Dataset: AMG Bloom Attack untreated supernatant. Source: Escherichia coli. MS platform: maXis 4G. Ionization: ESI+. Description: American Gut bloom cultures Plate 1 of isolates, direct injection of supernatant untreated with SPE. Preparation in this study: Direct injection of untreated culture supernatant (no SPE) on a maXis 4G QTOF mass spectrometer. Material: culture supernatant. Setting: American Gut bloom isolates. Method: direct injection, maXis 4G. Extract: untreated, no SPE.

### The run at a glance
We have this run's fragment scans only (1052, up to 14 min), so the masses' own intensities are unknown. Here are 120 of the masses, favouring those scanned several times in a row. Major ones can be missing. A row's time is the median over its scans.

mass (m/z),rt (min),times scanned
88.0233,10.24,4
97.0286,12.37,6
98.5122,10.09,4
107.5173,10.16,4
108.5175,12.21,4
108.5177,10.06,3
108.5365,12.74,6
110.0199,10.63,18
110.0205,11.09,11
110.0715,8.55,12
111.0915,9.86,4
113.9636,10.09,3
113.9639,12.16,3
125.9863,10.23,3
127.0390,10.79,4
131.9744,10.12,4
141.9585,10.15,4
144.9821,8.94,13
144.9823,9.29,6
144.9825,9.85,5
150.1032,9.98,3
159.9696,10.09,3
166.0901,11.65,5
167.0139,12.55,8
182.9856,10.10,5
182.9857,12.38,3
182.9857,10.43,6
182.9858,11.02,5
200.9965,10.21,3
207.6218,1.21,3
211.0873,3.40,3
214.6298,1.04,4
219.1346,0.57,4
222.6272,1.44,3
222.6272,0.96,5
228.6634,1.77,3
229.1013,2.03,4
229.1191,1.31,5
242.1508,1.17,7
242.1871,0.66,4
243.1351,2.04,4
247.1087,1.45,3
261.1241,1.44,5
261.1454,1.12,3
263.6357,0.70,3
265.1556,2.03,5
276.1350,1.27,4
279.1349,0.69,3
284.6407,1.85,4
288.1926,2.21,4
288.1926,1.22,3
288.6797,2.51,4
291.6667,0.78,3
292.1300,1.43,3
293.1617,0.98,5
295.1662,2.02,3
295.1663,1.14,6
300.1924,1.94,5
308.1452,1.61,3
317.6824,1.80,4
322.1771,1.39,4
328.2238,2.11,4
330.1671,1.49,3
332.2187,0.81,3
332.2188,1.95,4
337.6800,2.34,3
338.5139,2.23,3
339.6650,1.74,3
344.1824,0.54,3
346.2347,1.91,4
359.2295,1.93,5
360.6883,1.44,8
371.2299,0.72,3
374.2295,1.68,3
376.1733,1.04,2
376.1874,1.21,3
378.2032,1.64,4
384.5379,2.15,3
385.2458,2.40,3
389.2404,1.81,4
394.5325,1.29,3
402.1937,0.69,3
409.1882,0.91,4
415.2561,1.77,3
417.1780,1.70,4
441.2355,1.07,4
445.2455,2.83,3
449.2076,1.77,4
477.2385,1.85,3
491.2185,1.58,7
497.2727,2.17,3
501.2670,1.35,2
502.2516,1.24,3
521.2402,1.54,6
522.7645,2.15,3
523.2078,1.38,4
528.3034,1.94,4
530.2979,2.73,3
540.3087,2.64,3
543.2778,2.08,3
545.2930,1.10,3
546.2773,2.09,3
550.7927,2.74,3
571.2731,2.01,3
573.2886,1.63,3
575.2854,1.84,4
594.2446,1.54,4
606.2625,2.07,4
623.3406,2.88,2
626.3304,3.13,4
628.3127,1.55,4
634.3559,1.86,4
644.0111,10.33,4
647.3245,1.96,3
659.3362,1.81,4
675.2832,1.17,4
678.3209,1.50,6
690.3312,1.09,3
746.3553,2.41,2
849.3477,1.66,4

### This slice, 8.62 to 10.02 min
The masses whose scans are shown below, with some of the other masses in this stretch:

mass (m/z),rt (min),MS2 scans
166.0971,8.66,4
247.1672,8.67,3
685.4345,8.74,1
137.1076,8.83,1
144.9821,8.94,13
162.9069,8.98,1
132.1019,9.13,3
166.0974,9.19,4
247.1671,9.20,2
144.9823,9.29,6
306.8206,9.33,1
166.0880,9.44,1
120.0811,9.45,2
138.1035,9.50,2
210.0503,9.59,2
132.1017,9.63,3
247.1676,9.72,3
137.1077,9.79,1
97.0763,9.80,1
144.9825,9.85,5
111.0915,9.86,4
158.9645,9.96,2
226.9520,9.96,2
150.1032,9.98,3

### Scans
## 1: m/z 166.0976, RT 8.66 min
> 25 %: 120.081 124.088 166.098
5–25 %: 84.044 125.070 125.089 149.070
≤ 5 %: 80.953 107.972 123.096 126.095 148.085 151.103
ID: Likely formula C8H11N3O ([M+H]+, ion C8H12N3O+).
Peak assignments: 166.098 C8H12N3O+ (precursor); 125.070 C6H9N2O+ (loss of C2H3N); 124.088 C6H10N3+ (loss of C2H2O); 84.044 C4H6NO+ (loss of C4H6N2)

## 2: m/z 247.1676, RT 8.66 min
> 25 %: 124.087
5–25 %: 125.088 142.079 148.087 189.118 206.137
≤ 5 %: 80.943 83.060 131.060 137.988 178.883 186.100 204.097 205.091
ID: Tentative composition C12H19N6+. A better scan would help confirm this.
Peak assignments: 148.087 C8H10N3+ (loss of C4H9N3); 124.087 C6H10N3+

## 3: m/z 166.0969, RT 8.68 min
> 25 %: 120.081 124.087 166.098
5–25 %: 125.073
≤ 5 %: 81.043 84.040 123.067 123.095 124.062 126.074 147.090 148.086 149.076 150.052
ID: Tentative composition C8H12N3O+. A better scan would help confirm this.
Peak assignments: 166.098 C8H12N3O+ (precursor); 124.087 C6H10N3+ (loss of C2H2O)

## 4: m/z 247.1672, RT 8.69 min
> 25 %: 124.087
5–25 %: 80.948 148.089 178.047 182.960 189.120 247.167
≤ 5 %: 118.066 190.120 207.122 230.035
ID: Tentative composition C12H19N6+. A better scan would help confirm this.
Peak assignments: 247.167 C12H19N6+ (precursor); 124.087 C6H10N3+

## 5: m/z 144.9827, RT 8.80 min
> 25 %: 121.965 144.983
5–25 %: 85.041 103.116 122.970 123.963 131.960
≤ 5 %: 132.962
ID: Reads as inorganic or metal-containing ion.

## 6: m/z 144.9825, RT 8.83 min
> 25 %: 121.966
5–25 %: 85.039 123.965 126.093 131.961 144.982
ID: Tentative composition C5H2N2NaS+. Some main peaks are unassigned, so the spectrum may be mixed.

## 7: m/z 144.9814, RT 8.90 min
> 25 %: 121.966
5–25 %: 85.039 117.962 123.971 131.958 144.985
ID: Tentative composition C2H7ClO3P+. A better scan would help confirm this. Some main peaks are unassigned, so the spectrum may be mixed.

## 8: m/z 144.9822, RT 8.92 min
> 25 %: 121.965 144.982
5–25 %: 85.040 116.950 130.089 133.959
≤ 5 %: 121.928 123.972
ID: Tentative composition C2H7ClO3P+. Some main peaks are unassigned, so the spectrum may be mixed.

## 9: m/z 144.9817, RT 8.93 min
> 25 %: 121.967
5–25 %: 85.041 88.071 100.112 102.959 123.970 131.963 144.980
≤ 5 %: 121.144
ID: The ion is C2H7ClO3P+. A better scan would help confirm this. Some main peaks are unassigned, so the spectrum may be mixed.

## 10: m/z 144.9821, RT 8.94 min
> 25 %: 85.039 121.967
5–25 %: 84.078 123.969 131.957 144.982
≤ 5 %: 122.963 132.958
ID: Reads as inorganic or metal-containing ion.

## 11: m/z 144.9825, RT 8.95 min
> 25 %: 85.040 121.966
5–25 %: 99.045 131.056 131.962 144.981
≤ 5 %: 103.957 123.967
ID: Reads as inorganic or metal-containing ion.

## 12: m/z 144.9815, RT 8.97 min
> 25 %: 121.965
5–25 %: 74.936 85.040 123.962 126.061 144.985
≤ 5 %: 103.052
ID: Tentative composition C2H7ClO3P+. A better scan would help confirm this. Some main peaks are unassigned, so the spectrum may be mixed.

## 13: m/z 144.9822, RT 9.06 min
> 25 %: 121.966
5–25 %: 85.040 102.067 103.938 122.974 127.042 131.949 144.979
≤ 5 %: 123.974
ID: Tentative composition C2H7ClO3P+. A better scan would help confirm this. Some main peaks are unassigned, so the spectrum may be mixed.

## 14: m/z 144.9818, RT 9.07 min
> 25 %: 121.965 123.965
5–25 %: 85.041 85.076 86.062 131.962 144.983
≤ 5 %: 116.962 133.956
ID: Reads as inorganic or metal-containing ion.

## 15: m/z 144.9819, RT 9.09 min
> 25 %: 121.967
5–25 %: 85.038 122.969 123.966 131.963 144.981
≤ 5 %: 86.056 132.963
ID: Reads as inorganic or metal-containing ion.

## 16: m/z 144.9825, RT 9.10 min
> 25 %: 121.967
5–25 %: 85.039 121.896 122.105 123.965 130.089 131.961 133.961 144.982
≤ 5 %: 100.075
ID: Reads as inorganic or metal-containing ion.

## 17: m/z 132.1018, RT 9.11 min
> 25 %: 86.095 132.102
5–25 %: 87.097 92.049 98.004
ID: The ion is C6H14NO2+. A better scan would help confirm this.

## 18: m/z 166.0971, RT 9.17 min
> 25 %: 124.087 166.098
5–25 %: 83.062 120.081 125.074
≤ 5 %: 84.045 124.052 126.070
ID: Likely formula C8H11N3O ([M+H]+, ion C8H12N3O+).
Peak assignments: 166.098 C8H12N3O+ (precursor); 124.087 C6H10N3+ (loss of C2H2O); 84.045 C4H6NO+ (loss of C4H6N2)

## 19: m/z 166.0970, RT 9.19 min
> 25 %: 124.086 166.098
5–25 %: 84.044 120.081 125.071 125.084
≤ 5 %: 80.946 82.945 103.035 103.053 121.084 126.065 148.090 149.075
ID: Likely formula C8H11N3O ([M+H]+, ion C8H12N3O+).
Peak assignments: 166.098 C8H12N3O+ (precursor); 125.071 C6H9N2O+ (loss of C2H3N); 124.086 C6H10N3+ (loss of C2H2O); 84.044 C4H6NO+ (loss of C4H6N2)
Candidates for C8H11N3O [M+H]+, with the chance of each: N-(4,6-dimethylpyrimidin-2-yl)acetamide, CC(=O)Nc1nc(C)cc(C)n1: 0.05; N-(2,5-dimethylpyrimidin-4-yl)acetamide, CC(=O)Nc1nc(C)ncc1C (in silico): 0.05; not listed: 0.90

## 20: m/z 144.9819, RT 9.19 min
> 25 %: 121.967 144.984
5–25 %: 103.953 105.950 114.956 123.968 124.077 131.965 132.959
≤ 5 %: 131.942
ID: Reads as inorganic or metal-containing ion.

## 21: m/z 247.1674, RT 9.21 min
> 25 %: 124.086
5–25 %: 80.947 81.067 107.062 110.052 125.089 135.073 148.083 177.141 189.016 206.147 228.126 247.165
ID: Tentative composition C12H19N6+.

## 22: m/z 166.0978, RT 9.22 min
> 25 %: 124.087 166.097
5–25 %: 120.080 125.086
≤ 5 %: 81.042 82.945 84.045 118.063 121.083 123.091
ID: Likely formula C8H11N3O ([M+H]+, ion C8H12N3O+). A better scan would help confirm this.
Peak assignments: 166.097 C8H12N3O+ (precursor); 124.087 C6H10N3+ (loss of C2H2O); 84.045 C4H6NO+ (loss of C4H6N2)
Candidates for C8H11N3O [M+H]+, with the chance of each: N-(2,4-diaminophenyl)acetamide, CC(=O)Nc1ccc(N)cc1N: 0.10; not listed: 0.90

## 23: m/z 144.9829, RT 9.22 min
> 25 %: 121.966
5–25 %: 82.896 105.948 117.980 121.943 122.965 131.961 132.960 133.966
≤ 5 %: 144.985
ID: Tentative composition C5H2N2NaS+. Some main peaks are unassigned, so the spectrum may be mixed.

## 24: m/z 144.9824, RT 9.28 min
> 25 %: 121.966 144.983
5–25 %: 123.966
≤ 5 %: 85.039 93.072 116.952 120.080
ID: Tentative composition C2H7ClO3P+. A better scan would help confirm this. Some main peaks are unassigned, so the spectrum may be mixed.

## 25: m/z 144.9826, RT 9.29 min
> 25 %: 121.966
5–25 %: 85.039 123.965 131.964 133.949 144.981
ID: Reads as inorganic or metal-containing ion.

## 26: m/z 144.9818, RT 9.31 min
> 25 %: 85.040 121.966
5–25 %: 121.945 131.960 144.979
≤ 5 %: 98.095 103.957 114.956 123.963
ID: Reads as inorganic or metal-containing ion.

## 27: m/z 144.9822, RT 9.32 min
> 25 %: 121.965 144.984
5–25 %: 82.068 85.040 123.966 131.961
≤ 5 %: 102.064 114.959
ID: Reads as inorganic or metal-containing ion.

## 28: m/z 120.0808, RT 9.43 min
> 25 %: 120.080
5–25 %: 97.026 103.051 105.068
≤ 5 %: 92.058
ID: Tentative composition C8H10N+. May be an in-source fragment.

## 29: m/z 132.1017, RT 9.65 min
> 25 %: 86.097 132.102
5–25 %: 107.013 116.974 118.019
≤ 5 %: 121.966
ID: Likely formula C6H13NO2 ([M+H]+, ion C6H14NO2+).
Peak assignments: 132.102 C6H14NO2+ (precursor); 86.097 C5H12N+ (loss of CH2O2)

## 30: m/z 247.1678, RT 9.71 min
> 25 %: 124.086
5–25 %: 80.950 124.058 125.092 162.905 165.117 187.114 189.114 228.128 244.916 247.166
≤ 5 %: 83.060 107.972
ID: The ion is C12H19N6+. A better scan would help confirm this.
Peak assignments: 247.166 C12H19N6+ (precursor); 189.114 C10H13N4+ (loss of C2H6N2); 124.086 C6H10N3+

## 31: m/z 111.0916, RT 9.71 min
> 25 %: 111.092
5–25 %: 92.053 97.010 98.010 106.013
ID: Tentative composition C6H11N2+.

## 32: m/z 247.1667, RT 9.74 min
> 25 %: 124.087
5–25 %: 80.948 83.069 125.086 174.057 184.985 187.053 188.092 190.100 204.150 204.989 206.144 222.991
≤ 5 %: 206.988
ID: Tentative composition C12H19N6+.
Peak assignments: 124.087 C6H10N3+

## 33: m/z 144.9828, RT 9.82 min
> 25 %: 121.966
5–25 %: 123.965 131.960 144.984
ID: Reads as inorganic or metal-containing ion.

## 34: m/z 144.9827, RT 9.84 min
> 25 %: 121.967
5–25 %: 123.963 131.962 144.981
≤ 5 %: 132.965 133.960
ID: Reads as inorganic or metal-containing ion.

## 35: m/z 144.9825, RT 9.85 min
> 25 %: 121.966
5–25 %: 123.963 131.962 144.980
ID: Reads as inorganic or metal-containing ion.

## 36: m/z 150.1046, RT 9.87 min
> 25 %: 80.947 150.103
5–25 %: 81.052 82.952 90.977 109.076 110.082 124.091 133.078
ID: Precursor loses NH3 to 133.078.

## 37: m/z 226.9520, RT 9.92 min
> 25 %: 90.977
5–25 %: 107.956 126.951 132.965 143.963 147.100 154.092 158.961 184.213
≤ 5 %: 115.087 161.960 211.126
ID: Reads as salt cluster ion. A better scan would help confirm this.

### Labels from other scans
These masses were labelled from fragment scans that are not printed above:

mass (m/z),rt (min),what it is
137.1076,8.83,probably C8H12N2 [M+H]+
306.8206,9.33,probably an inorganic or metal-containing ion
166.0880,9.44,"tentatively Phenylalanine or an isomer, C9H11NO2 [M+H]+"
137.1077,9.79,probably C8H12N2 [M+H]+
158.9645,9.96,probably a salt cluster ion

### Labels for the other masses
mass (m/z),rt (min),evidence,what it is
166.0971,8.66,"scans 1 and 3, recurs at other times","probably C8H11N3O [M+H]+ (perhaps background, or a peak's tail)"
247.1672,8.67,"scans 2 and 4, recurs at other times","tentatively C12H19N6+ (perhaps background, or a peak's tail)"
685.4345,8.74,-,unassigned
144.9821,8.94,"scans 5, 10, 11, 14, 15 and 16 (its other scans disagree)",probably an inorganic or metal-containing ion
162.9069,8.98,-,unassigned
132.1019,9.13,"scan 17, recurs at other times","probably C6H14NO2+ (perhaps background, or a peak's tail)"
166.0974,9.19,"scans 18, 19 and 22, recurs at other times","probably C8H11N3O [M+H]+ (perhaps background, or a peak's tail)"
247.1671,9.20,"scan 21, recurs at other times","tentatively C12H19N6+ (perhaps background, or a peak's tail)"
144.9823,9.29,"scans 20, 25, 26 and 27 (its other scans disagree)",probably an inorganic or metal-containing ion
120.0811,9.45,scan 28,tentatively C8H10N+
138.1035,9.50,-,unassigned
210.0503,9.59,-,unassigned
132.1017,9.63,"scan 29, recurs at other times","probably C6H13NO2 [M+H]+ (perhaps background, or a peak's tail)"
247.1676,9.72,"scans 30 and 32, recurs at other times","probably C12H19N6+ (perhaps background, or a peak's tail)"
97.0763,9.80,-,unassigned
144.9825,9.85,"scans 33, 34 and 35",probably an inorganic or metal-containing ion
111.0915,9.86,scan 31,tentatively C6H11N2+
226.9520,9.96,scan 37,probably a salt cluster ion
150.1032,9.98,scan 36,unassigned